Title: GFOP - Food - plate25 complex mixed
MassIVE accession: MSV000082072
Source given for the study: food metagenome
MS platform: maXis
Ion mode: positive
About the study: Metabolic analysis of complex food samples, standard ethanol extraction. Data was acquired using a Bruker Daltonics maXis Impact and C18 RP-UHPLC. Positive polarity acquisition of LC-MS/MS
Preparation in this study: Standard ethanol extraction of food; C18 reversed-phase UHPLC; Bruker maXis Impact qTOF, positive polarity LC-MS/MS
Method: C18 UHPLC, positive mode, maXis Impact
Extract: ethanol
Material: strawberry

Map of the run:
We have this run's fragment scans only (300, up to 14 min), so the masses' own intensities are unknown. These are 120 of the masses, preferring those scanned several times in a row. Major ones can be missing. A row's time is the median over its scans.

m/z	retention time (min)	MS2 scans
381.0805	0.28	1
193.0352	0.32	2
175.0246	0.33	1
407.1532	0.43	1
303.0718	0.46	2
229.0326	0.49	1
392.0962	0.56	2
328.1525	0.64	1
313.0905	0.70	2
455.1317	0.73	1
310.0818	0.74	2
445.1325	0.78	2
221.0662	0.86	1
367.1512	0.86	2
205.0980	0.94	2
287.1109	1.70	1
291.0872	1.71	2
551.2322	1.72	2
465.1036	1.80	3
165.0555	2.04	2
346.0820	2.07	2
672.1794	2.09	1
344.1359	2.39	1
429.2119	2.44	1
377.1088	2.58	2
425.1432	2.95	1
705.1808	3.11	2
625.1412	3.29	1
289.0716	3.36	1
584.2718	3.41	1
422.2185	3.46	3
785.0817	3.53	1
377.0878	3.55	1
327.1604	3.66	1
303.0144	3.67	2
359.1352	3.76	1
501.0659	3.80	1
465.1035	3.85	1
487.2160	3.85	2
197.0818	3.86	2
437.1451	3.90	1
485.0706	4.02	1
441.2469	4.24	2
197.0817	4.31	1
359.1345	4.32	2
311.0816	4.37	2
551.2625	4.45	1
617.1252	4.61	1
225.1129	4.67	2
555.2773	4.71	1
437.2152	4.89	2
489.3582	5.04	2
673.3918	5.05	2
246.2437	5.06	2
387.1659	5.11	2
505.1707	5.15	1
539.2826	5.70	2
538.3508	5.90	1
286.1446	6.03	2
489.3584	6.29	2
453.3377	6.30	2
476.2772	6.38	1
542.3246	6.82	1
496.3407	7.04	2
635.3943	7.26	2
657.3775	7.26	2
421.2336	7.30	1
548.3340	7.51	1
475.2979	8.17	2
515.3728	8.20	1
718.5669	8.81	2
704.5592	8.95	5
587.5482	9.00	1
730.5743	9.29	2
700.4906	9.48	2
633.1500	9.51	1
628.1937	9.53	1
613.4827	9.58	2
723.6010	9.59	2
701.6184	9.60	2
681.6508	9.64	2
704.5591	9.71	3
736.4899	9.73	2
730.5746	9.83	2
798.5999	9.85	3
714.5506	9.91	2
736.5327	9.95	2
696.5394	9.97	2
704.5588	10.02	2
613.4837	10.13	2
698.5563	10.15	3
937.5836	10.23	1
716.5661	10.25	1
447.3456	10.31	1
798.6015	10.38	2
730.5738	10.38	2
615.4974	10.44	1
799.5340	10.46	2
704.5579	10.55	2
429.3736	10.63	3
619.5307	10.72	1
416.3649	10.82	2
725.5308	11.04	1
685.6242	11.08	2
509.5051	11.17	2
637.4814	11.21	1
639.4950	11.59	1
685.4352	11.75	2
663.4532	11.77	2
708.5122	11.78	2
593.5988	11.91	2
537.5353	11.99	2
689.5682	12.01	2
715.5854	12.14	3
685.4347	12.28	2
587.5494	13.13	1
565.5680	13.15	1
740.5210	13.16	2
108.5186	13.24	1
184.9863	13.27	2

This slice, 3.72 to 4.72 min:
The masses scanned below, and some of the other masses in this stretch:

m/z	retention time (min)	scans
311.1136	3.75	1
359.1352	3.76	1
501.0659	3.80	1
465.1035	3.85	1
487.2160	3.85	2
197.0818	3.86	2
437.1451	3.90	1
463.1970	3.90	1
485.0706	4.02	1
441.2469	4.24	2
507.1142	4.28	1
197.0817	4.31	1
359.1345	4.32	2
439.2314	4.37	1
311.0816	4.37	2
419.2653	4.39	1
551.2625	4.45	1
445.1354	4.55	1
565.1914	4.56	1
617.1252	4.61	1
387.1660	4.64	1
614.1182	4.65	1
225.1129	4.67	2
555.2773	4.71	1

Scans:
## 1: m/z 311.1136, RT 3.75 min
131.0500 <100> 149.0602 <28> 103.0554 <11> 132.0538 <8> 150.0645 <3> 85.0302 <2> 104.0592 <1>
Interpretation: Ion C15H19O7+, likely [M+H]+ of C15H18O7; structure open. Estimated probability 0.98.
Candidates for C15H18O7 [M+H]+, with the chance of each:
  27% 1-O-trans-cinnamoyl-beta-D-glucopyranose, O=C(C=Cc1ccccc1)OC1OC(CO)C(O)C(O)C1O
  5% t-Cinnamoyl glucose, O=C(C=Cc1ccccc1)OCC1OC(O)C(O)C(O)C1O
  68% not listed
Peak assignments:
  149.0602: C9H9O2+
  131.0500: C9H7O+
  103.0554: C8H7+

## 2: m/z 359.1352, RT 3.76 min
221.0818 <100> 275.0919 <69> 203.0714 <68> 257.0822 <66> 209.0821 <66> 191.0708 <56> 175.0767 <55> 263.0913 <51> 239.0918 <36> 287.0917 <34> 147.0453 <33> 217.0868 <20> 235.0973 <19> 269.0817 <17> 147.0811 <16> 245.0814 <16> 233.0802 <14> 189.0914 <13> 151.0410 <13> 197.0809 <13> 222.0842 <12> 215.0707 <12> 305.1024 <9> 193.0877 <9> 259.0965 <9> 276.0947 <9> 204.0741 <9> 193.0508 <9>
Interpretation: Ion C16H23O9+, likely [M+H]+ of C16H22O9; structure open. Estimated probability 0.99.
Peak assignments:
  305.1024: C16H17O6+ loss of 3 H2O
  287.0917: C16H15O5+
  275.0919: C15H15O5+
  269.0817: C16H13O4+
  263.0913: C14H15O5+
  259.0965: C15H15O4+
  257.0822: C15H13O4+
  245.0814: C14H13O4+
  239.0918: C12H15O5+
  235.0973: C13H15O4+
  221.0818: C12H13O4+
  217.0868: C13H13O3+
  215.0707: C13H11O3+
  209.0821: C11H13O4+
  197.0809: C10H13O4+
  193.0877: C11H13O3+
  193.0508: C10H9O4+
  191.0708: C11H11O3+
  189.0914: C12H13O2+
  175.0767: C11H11O2+
  147.0811: C10H11O+
  147.0453: C9H7O2+

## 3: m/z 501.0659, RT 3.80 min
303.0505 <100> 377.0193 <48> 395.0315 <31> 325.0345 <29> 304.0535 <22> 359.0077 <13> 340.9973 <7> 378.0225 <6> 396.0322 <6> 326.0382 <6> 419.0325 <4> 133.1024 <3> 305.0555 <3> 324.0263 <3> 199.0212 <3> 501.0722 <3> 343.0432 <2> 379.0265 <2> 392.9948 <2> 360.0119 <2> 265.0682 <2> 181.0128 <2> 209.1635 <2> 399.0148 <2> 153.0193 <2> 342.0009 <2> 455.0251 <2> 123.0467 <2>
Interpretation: Tentatively Quercetin-3-O-glucuronide, O=C(O)C1OC(Oc2c(-c3ccc(O)c(O)c3)oc3cc(O)cc(O)c3c2=O)C(O)C(O)C1O or a related isomer (C21H18O13, [M+Na]+). Estimated probability 0.63.
Candidates for C21H18O13 [M+Na]+, with the chance of each:
  30% Quercetin-3-O-glucuronide, O=C(O)C1OC(Oc2c(-c3ccc(O)c(O)c3)oc3cc(O)cc(O)c3c2=O)C(O)C(O)C1O
  7% Hypolaetin 8-glucuronide, O=C(O)C1OC(Oc2c(O)cc(O)c3c(=O)cc(-c4ccc(O)c(O)c4)oc23)C(O)C(O)C1O
  5% O=C(O)C1OC(Oc2cc3oc(-c4ccc(O)c(O)c4)cc(=O)c3c(O)c2O)C(O)C(O)C1O
  58% not listed
Peak assignments:
  501.0722: C21H18NaO13+ (precursor)
  325.0345: C15H10NaO7+

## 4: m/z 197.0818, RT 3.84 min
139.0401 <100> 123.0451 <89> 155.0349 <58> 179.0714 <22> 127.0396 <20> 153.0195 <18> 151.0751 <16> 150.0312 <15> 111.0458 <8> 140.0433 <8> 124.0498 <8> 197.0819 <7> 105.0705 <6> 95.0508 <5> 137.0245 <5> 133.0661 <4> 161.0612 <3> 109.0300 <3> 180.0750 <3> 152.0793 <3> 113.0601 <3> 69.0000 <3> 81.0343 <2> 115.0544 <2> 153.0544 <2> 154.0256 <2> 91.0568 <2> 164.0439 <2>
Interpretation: Tentatively 1-(2,4,6-trihydroxyphenyl)butan-1-one, CCCC(=O)c1c(O)cc(O)cc1O or a related isomer (C10H12O4, [M+H]+). Estimated probability 0.51. Class: Organooxygen compounds.
Candidates for C10H12O4 [M+H]+, with the chance of each:
  43% 1-(2,4,6-trihydroxyphenyl)butan-1-one, CCCC(=O)c1c(O)cc(O)cc1O
  17% 2',4',5'-Trihydroxybutyrophenone, CCCC(=O)c1cc(O)c(O)cc1O
  3% 1-(2,3,5-trihydroxyphenyl)butan-1-one, CCCC(=O)c1cc(O)cc(O)c1O
  3% 1-(2,3,4-trihydroxyphenyl)butan-1-one, CCCC(=O)c1ccc(O)c(O)c1O
  34% not listed
Peak assignments:
  197.0819: C10H13O4+ (precursor)
  179.0714: C10H11O3+ loss of H2O
  155.0349: C7H7O4+ loss of C3H6
  153.0195: C7H5O4+ loss of C3H8
  150.0312: C8H6O3+•
  139.0401: C7H7O3+ loss of C3H6O
  137.0245: C7H5O3+ loss of C3H8O
  133.0661: C9H9O+ loss of CH2O2 + H2O
  127.0396: C6H7O3+ loss of C4H6O
  123.0451: C7H7O2+ loss of C3H6O2
  105.0705: C8H9+ loss of C2H4O4

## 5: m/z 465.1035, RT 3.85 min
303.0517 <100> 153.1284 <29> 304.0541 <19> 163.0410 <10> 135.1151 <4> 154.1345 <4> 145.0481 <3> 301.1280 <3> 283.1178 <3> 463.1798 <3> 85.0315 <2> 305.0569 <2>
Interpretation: Mass differences fit C6H10O5 to 303.0517. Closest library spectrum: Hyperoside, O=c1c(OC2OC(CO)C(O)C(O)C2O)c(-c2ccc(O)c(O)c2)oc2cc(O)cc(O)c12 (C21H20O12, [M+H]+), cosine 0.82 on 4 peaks; too weak to name it.

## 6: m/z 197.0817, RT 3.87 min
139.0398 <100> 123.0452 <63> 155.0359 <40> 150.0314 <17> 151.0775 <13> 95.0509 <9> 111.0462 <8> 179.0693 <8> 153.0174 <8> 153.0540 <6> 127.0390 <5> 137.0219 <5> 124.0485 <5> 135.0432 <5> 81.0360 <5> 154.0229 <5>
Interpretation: Mass differences fit C3H6 to 155.0359, CH2O2 to 151.0775. Fragments with one fitting formula: 123.0452 C7H7O2+.

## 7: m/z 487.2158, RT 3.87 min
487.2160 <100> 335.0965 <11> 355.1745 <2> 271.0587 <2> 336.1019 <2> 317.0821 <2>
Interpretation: Tentative composition C21H36NaO11+. Estimated probability 0.58.
Candidates for C21H36O11 [M+Na]+, with the chance of each:
  13% CC(=CCCC(C)=CCOC1OC(COC2OCC(O)C(O)C2O)C(O)C(O)C1O)CO
  5% C=CC1(C)CCC(C(C)(C)OC2OC(COC3OCC(O)(CO)C3O)C(O)C(O)C2O)O1
  4% CC(=CCO)CCC=C(C)COC1OC(COC2OCC(O)(CO)C2O)C(O)C(O)C1O
  4% C=C(C)C1CCC(C)(O)C(OC2OC(COC3OCC(O)(CO)C3O)C(O)C(O)C2O)C1
  4% C=CC(C)(CCC=C(C)CO)OC1OC(COC2OCC(O)C(O)C2O)C(O)C(O)C1O
  70% not listed
Peak assignments:
  487.2160: C21H36NaO11+ (precursor)
  355.1745: C16H28NaO7+
  335.0965: C11H20NaO10+

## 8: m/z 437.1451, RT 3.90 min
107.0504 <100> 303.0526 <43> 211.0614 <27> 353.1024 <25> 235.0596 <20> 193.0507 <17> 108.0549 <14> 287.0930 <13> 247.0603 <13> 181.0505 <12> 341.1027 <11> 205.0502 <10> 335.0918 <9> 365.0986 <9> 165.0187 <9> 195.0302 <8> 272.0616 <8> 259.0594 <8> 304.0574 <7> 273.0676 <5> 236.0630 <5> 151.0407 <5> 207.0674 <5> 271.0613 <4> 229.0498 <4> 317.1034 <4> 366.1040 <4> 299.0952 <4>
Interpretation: Tentatively Nothofagin, O=C(CCc1ccc(O)cc1)c1c(O)cc(O)c(C2OC(CO)C(O)C(O)C2O)c1O or a related isomer (C21H24O10, [M+H]+). Estimated probability 0.70.
Candidates for C21H24O10 [M+H]+, with the chance of each:
  45% Nothofagin, O=C(CCc1ccc(O)cc1)c1c(O)cc(O)c(C2OC(CO)C(O)C(O)C2O)c1O
  3% Phloridzin, O=C(CCc1ccc(O)cc1)c1c(O)cc(O)cc1OC1OC(CO)C(O)C(O)C1O
  52% not listed
Peak assignments:
  353.1024: C20H17O6+
  341.1027: C19H17O6+
  335.0918: C20H15O5+
  317.1034: C17H17O6+
  303.0526: C15H11O7+
  287.0930: C16H15O5+
  271.0613: C15H11O5+
  247.0603: C13H11O5+
  229.0498: C13H9O4+
  211.0614: C10H11O5+
  207.0674: C11H11O4+
  205.0502: C11H9O4+
  195.0302: C9H7O5+
  193.0507: C10H9O4+
  181.0505: C9H9O4+
  165.0187: C8H5O4+
  151.0407: C8H7O3+
  107.0504: C7H7O+

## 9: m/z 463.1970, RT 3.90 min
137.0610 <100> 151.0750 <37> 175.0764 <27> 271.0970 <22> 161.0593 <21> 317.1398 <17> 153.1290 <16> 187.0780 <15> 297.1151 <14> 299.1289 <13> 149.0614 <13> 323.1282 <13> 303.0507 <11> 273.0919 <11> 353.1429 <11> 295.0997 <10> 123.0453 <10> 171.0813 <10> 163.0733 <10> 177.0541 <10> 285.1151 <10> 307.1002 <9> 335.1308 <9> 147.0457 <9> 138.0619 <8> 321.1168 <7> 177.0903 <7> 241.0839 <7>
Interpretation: Tentative composition C24H31O9+. Estimated probability 0.77.
Peak assignments:
  335.1308: C21H19O4+
  317.1398: C18H21O5+
  303.0507: C15H11O7+
  299.1289: C18H19O4+
  297.1151: C18H17O4+
  285.1151: C17H17O4+
  271.0970: C16H15O4+
  175.0764: C11H11O2+
  171.0813: C12H11O+
  153.1290: C10H17O+
  149.0614: C9H9O2+
  147.0457: C9H7O2+
  137.0610: C8H9O2+
  123.0453: C7H7O2+

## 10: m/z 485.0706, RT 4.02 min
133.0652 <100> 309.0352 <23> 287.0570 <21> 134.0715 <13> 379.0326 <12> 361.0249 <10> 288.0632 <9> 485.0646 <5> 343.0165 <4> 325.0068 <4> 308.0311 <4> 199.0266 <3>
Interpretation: Tentatively Scutellarein-7-glucuronide, O=C(O)C1OC(Oc2cc3oc(-c4ccc(O)cc4)cc(=O)c3c(O)c2O)C(O)C(O)C1O or a related isomer (C21H18O12, [M+Na]+). Estimated probability 0.57.
Candidates for C21H18O12 [M+Na]+, with the chance of each:
  46% Scutellarein-7-glucuronide, O=C(O)C1OC(Oc2cc3oc(-c4ccc(O)cc4)cc(=O)c3c(O)c2O)C(O)C(O)C1O
  54% not listed
Peak assignments:
  379.0326: C16H11O11+
  287.0570: C15H11O6+
  133.0652: C9H9O+

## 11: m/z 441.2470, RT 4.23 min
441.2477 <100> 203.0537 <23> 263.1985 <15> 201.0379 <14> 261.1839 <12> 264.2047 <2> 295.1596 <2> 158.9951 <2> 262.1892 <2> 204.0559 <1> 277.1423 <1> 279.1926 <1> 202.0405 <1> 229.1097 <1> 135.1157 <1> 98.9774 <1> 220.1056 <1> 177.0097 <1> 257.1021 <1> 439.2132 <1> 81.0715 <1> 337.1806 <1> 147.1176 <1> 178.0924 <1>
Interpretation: Ion C21H38NaO8+, likely [M+Na]+ of C21H38O8; structure open. Estimated probability 0.96.
Peak assignments:
  441.2477: C21H38NaO8+ (precursor)
  277.1423: C14H22NaO4+
  263.1985: C15H28NaO2+
  261.1839: C15H26NaO2+
  229.1097: C11H17O5+
  203.0537: C6H12NaO6+
  201.0379: C6H10NaO6+

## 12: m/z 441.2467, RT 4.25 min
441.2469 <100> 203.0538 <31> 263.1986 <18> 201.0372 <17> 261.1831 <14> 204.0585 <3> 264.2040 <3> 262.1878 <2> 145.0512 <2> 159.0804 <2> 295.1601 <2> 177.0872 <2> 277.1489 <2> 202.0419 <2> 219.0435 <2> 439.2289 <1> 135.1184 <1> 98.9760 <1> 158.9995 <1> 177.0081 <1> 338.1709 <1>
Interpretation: Ion C21H38NaO8+, likely [M+Na]+ of C21H38O8; structure open. Estimated probability 0.95.
Peak assignments:
  441.2469: C21H38NaO8+ (precursor)
  263.1986: C15H28NaO2+
  261.1831: C15H26NaO2+
  203.0538: C6H12NaO6+
  201.0372: C6H10NaO6+
  159.0804: C11H11O+
  145.0512: C6H9O4+
  135.1184: C10H15+

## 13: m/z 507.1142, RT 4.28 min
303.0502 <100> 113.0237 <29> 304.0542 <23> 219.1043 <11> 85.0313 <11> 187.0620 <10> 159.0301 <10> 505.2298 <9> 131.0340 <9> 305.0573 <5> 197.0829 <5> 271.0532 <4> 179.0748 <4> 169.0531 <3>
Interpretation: Tentatively CCOC(=O)C1OC(Oc2c(-c3ccc(O)c(O)c3)oc3cc(O)cc(O)c3c2=O)C(O)C(O)C1O or a related isomer (C23H22O13, [M+H]+). Estimated probability 0.51.
Candidates for C23H22O13 [M+H]+, with the chance of each:
  25% CCOC(=O)C1OC(Oc2c(-c3ccc(O)c(O)c3)oc3cc(O)cc(O)c3c2=O)C(O)C(O)C1O
  75% not listed
Peak assignments:
  303.0502: C15H11O7+
  197.0829: C10H13O4+
  187.0620: C8H11O5+
  159.0301: C6H7O5+
  131.0340: C5H7O4+
  113.0237: C5H5O3+

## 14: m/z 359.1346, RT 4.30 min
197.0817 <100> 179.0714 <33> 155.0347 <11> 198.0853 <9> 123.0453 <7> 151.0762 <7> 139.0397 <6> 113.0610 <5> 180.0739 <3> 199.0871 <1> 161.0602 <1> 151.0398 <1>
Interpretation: Ion C16H23O9+, likely [M+H]+ of C16H22O9; structure open. Estimated probability 0.99. Class: Organooxygen compounds.
Peak assignments:
  197.0817: C10H13O4+
  179.0714: C10H11O3+
  155.0347: C7H7O4+
  151.0762: C9H11O2+
  139.0397: C7H7O3+
  123.0453: C7H7O2+
  113.0610: C6H9O2+

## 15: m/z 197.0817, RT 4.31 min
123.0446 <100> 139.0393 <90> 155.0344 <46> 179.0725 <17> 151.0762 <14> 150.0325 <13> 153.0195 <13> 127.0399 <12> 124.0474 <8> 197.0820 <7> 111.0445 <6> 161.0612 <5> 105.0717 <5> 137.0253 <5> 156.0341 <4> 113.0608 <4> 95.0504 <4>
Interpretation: The ion is C10H13O4+. Estimated probability 1.00.
Peak assignments:
  197.0820: C10H13O4+ (precursor)
  161.0612: C10H9O2+ loss of 2 H2O
  155.0344: C7H7O4+ loss of C3H6
  153.0195: C7H5O4+ loss of C3H8
  151.0762: C9H11O2+ loss of CH2O2
  150.0325: C8H6O3+•
  139.0393: C7H7O3+ loss of C3H6O
  127.0399: C6H7O3+ loss of C4H6O
  123.0446: C7H7O2+ loss of C3H6O2
  113.0608: C6H9O2+ loss of C4H4O2
  111.0445: C6H7O2+ loss of C4H6O2

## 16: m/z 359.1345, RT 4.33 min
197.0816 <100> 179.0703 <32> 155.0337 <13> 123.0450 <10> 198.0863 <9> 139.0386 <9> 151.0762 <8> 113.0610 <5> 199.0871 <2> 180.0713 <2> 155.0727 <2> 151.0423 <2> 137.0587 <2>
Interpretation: Ion C16H23O9+, likely [M+H]+ of C16H22O9; structure open. Estimated probability 0.99.
Peak assignments:
  197.0816: C10H13O4+
  179.0703: C10H11O3+
  155.0337: C7H7O4+
  151.0762: C9H11O2+
  123.0450: C7H7O2+
  113.0610: C6H9O2+

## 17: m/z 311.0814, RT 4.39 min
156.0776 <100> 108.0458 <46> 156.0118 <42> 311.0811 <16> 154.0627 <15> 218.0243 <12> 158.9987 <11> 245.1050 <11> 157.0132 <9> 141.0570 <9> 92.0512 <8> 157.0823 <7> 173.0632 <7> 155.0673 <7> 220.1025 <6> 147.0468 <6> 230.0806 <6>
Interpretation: [M+H]+ of C12H14N4O4S, probably Sulfadimethoxine, COc1cc(NS(=O)(=O)c2ccc(N)cc2)nc(OC)n1. Estimated probability 0.78.
Candidates for C12H14N4O4S [M+H]+, with the chance of each:
  78% Sulfadimethoxine, COc1cc(NS(=O)(=O)c2ccc(N)cc2)nc(OC)n1
  9% sulphamoprine, COc1cc(OC)nc(NS(=O)(=O)c2ccc(N)cc2)n1
  5% Sulfadoxine, COc1ncnc(NS(=O)(=O)c2ccc(N)cc2)c1OC
  8% not listed
Peak assignments:
  311.0811: C12H15N4O4S+ (precursor)
  245.1050: C12H13N4O2+ loss of H2O2S
  218.0243: C6H8N3O4S+ (piece *S(=O)(=O)Nc1cc(OC)nc(OC)n1)
  173.0632: C8H13O2S+
  156.0776: C6H10N3O2+ (piece *Nc1cc(OC)nc(OC)n1)
  156.0118: C6H6NO2S+ (piece *S(=O)(=O)c1ccc(N)cc1)
  154.0627: C6H8N3O2+ (piece *Nc1cc(OC)nc(OC)n1)
  108.0458: C6H6NO+

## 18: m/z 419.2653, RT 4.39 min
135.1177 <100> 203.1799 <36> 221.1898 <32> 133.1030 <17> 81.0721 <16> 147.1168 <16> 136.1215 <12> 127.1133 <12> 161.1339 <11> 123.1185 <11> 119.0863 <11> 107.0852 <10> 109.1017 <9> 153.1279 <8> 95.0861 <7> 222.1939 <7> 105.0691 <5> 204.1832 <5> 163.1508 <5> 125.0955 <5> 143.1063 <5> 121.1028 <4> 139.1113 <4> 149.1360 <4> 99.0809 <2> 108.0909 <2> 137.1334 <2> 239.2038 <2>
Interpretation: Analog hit: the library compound | CC(O)CCC1C(COC2OC(CO)C(O)C(O)C2O)CC(O)CC1(C)C | [M+H]+ | delta +26.0157 | +C2H2. So [M+H]+ of C21H38O8. The scaffold is a hypothesis.
Peak assignments:
  221.1898: C15H25O+
  203.1799: C15H23+
  161.1339: C12H17+
  147.1168: C11H15+
  137.1334: C10H17+
  135.1177: C10H15+
  123.1185: C9H15+
  121.1028: C9H13+
  119.0863: C9H11+
  109.1017: C8H13+
  107.0852: C8H11+
  99.0809: C6H11O+
  95.0861: C7H11+

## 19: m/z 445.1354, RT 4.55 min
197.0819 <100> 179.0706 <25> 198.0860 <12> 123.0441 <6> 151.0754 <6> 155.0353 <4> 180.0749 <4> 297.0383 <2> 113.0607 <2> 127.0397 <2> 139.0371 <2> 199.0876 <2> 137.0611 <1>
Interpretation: Ion C19H25O12+, likely [M+H]+ of C19H24O12; structure open. Estimated probability 0.93.
Peak assignments:
  197.0819: C10H13O4+
  179.0706: C10H11O3+
  155.0353: C7H7O4+
  151.0754: C9H11O2+
  123.0441: C7H7O2+

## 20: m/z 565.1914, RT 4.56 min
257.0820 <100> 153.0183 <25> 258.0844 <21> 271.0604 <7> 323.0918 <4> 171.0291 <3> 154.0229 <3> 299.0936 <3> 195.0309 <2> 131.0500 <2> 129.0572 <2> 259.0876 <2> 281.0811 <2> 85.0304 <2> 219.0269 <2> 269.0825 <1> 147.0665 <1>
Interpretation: Tentatively CC1OC(OCC2OC(Oc3cc(O)c4c(c3)OC(c3ccccc3)CC4=O)C(O)C(O)C2O)C(O)C(O)C1O or a related isomer (C27H32O13, [M+H]+). Estimated probability 0.52. Class: Flavonoids.
Candidates for C27H32O13 [M+H]+, with the chance of each:
  24% CC1OC(OCC2OC(Oc3cc(O)c4c(c3)OC(c3ccccc3)CC4=O)C(O)C(O)C2O)C(O)C(O)C1O
  17% Pinocembrin 7-rhamnosylglucoside, CC1OC(OC2C(Oc3cc(O)c4c(c3)OC(c3ccccc3)CC4=O)OC(CO)C(O)C2O)C(O)C(O)C1O
  4% CC1OC(OC2C(O)C(CO)OC(Oc3cc(O)c4c(c3)OC(c3ccccc3)CC4=O)C2O)C(O)C(O)C1O
  55% not listed
Peak assignments:
  271.0604: C15H11O5+
  257.0820: C15H13O4+
  153.0183: C7H5O4+

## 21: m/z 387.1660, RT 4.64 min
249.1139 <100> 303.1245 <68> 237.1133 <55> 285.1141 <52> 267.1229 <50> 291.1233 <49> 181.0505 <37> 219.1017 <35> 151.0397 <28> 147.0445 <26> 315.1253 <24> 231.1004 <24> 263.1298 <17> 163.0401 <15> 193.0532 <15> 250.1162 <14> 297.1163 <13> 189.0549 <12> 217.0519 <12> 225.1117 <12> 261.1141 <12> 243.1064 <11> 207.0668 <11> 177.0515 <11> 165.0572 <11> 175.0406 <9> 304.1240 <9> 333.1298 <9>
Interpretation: Ion C18H27O9+, likely [M+H]+ of C18H26O9; structure open. Estimated probability 0.99.
Candidates for C18H26O9 [M+H]+, with the chance of each:
  8% CC(C)CCC(=O)c1c(O)cc(O)c(C2OC(CO)C(O)C(O)C2O)c1O (in silico)
  3% CCCCCC(=O)c1c(O)cc(O)c(C2OC(CO)C(O)C(O)C2O)c1O (in silico)
  89% not listed
Peak assignments:
  315.1253: C18H19O5+
  303.1245: C17H19O5+
  291.1233: C16H19O5+
  285.1141: C17H17O4+
  267.1229: C14H19O5+
  263.1298: C15H19O4+
  261.1141: C15H17O4+
  249.1139: C14H17O4+
  237.1133: C13H17O4+
  219.1017: C13H15O3+
  207.0668: C11H11O4+
  189.0549: C11H9O3+
  181.0505: C9H9O4+
  175.0406: C10H7O3+
  163.0401: C9H7O3+
  151.0397: C8H7O3+
  147.0445: C9H7O2+

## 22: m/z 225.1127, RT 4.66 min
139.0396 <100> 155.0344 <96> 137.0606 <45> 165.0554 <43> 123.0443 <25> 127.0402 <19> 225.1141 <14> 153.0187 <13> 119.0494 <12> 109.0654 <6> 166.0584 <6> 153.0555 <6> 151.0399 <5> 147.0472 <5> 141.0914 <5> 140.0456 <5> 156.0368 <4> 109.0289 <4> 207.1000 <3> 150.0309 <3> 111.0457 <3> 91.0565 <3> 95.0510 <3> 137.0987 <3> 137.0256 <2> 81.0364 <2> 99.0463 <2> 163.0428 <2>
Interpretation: [M+H]+ of C12H16O4; best candidate, uncertain: 2,4,6-trihydroxyphenylhexan-1-one, CCCCCC(=O)c1c(O)cc(O)cc1O. Estimated probability 0.62.
Candidates for C12H16O4 [M+H]+, with the chance of each:
  62% 2,4,6-trihydroxyphenylhexan-1-one, CCCCCC(=O)c1c(O)cc(O)cc1O
  38% not listed
Peak assignments:
  225.1141: C12H17O4+ (precursor)
  165.0554: C9H9O3+ loss of C3H8O
  155.0344: C7H7O4+ loss of C5H10
  153.0555: C8H9O3+ loss of C4H8O
  153.0187: C7H5O4+ loss of C5H12
  151.0399: C8H7O3+ loss of C4H10O
  141.0914: C8H13O2+ loss of C4H4O2
  139.0396: C7H7O3+ loss of C5H10O
  137.0606: C8H9O2+ loss of C4H8O2
  127.0402: C6H7O3+ loss of C6H10O
  123.0443: C7H7O2+
  119.0494: C8H7O+
  109.0654: C7H9O+

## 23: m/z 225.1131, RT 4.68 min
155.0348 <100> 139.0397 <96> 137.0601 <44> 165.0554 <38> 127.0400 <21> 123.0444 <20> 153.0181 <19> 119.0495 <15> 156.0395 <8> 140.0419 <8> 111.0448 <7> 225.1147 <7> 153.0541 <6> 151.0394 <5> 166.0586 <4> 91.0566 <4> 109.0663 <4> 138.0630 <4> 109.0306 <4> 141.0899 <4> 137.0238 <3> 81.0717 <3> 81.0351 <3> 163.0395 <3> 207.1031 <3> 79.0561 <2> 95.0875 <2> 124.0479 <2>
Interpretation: [M+H]+ of C12H16O4; best candidate, uncertain: 2,4,6-trihydroxyphenylhexan-1-one, CCCCCC(=O)c1c(O)cc(O)cc1O. Estimated probability 0.62.
Candidates for C12H16O4 [M+H]+, with the chance of each:
  62% 2,4,6-trihydroxyphenylhexan-1-one, CCCCCC(=O)c1c(O)cc(O)cc1O
  38% not listed
Peak assignments:
  225.1147: C12H17O4+ (precursor)
  165.0554: C9H9O3+ loss of C3H8O
  155.0348: C7H7O4+ loss of C5H10
  153.0181: C7H5O4+ loss of C5H12
  151.0394: C8H7O3+ loss of C4H10O
  139.0397: C7H7O3+ loss of C5H10O
  137.0601: C8H9O2+ loss of C4H8O2
  127.0400: C6H7O3+ loss of C6H10O
  123.0444: C7H7O2+
  119.0495: C8H7O+
  111.0448: C6H7O2+

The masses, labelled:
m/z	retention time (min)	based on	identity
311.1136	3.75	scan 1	probably C15H18O7 [M+H]+
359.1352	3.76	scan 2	probably C16H22O9 [M+H]+
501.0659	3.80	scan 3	tentatively Quercetin-3-O-glucuronide or an isomer, C21H18O13 [M+Na]+
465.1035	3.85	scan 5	not assigned
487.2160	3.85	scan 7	tentatively C21H36NaO11+
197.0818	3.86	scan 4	tentatively 1-(2,4,6-trihydroxyphenyl)butan-1-one or an isomer, C10H12O4 [M+H]+
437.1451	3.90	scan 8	tentatively Nothofagin or an isomer, C21H24O10 [M+H]+
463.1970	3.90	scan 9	tentatively C24H31O9+
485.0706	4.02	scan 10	tentatively Scutellarein-7-glucuronide or an isomer, C21H18O12 [M+Na]+
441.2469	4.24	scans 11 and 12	probably C21H38O8 [M+Na]+
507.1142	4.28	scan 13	tentatively CCOC(=O)C1OC(Oc2c(-c3ccc(O)c(O)c3)oc3cc(O)cc(O)c3c2=O)C(O)C(O)C1O or an isomer, C23H22O13 [M+H]+
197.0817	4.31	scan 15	C10H13O4+
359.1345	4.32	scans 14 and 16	probably C16H22O9 [M+H]+
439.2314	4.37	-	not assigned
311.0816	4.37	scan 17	likely Sulfadimethoxine, C12H14N4O4S [M+H]+, often an added standard
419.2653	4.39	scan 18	probably C21H38O8 [M+H]+
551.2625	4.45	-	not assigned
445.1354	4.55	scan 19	probably C19H24O12 [M+H]+
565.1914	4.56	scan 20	tentatively CC1OC(OCC2OC(Oc3cc(O)c4c(c3)OC(c3ccccc3)CC4=O)C(O)C(O)C2O)C(O)C(O)C1O or an isomer, C27H32O13 [M+H]+
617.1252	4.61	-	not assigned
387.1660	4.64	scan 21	probably C18H26O9 [M+H]+
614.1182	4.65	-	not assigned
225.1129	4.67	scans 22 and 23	tentatively 2,4,6-trihydroxyphenylhexan-1-one, C12H16O4 [M+H]+
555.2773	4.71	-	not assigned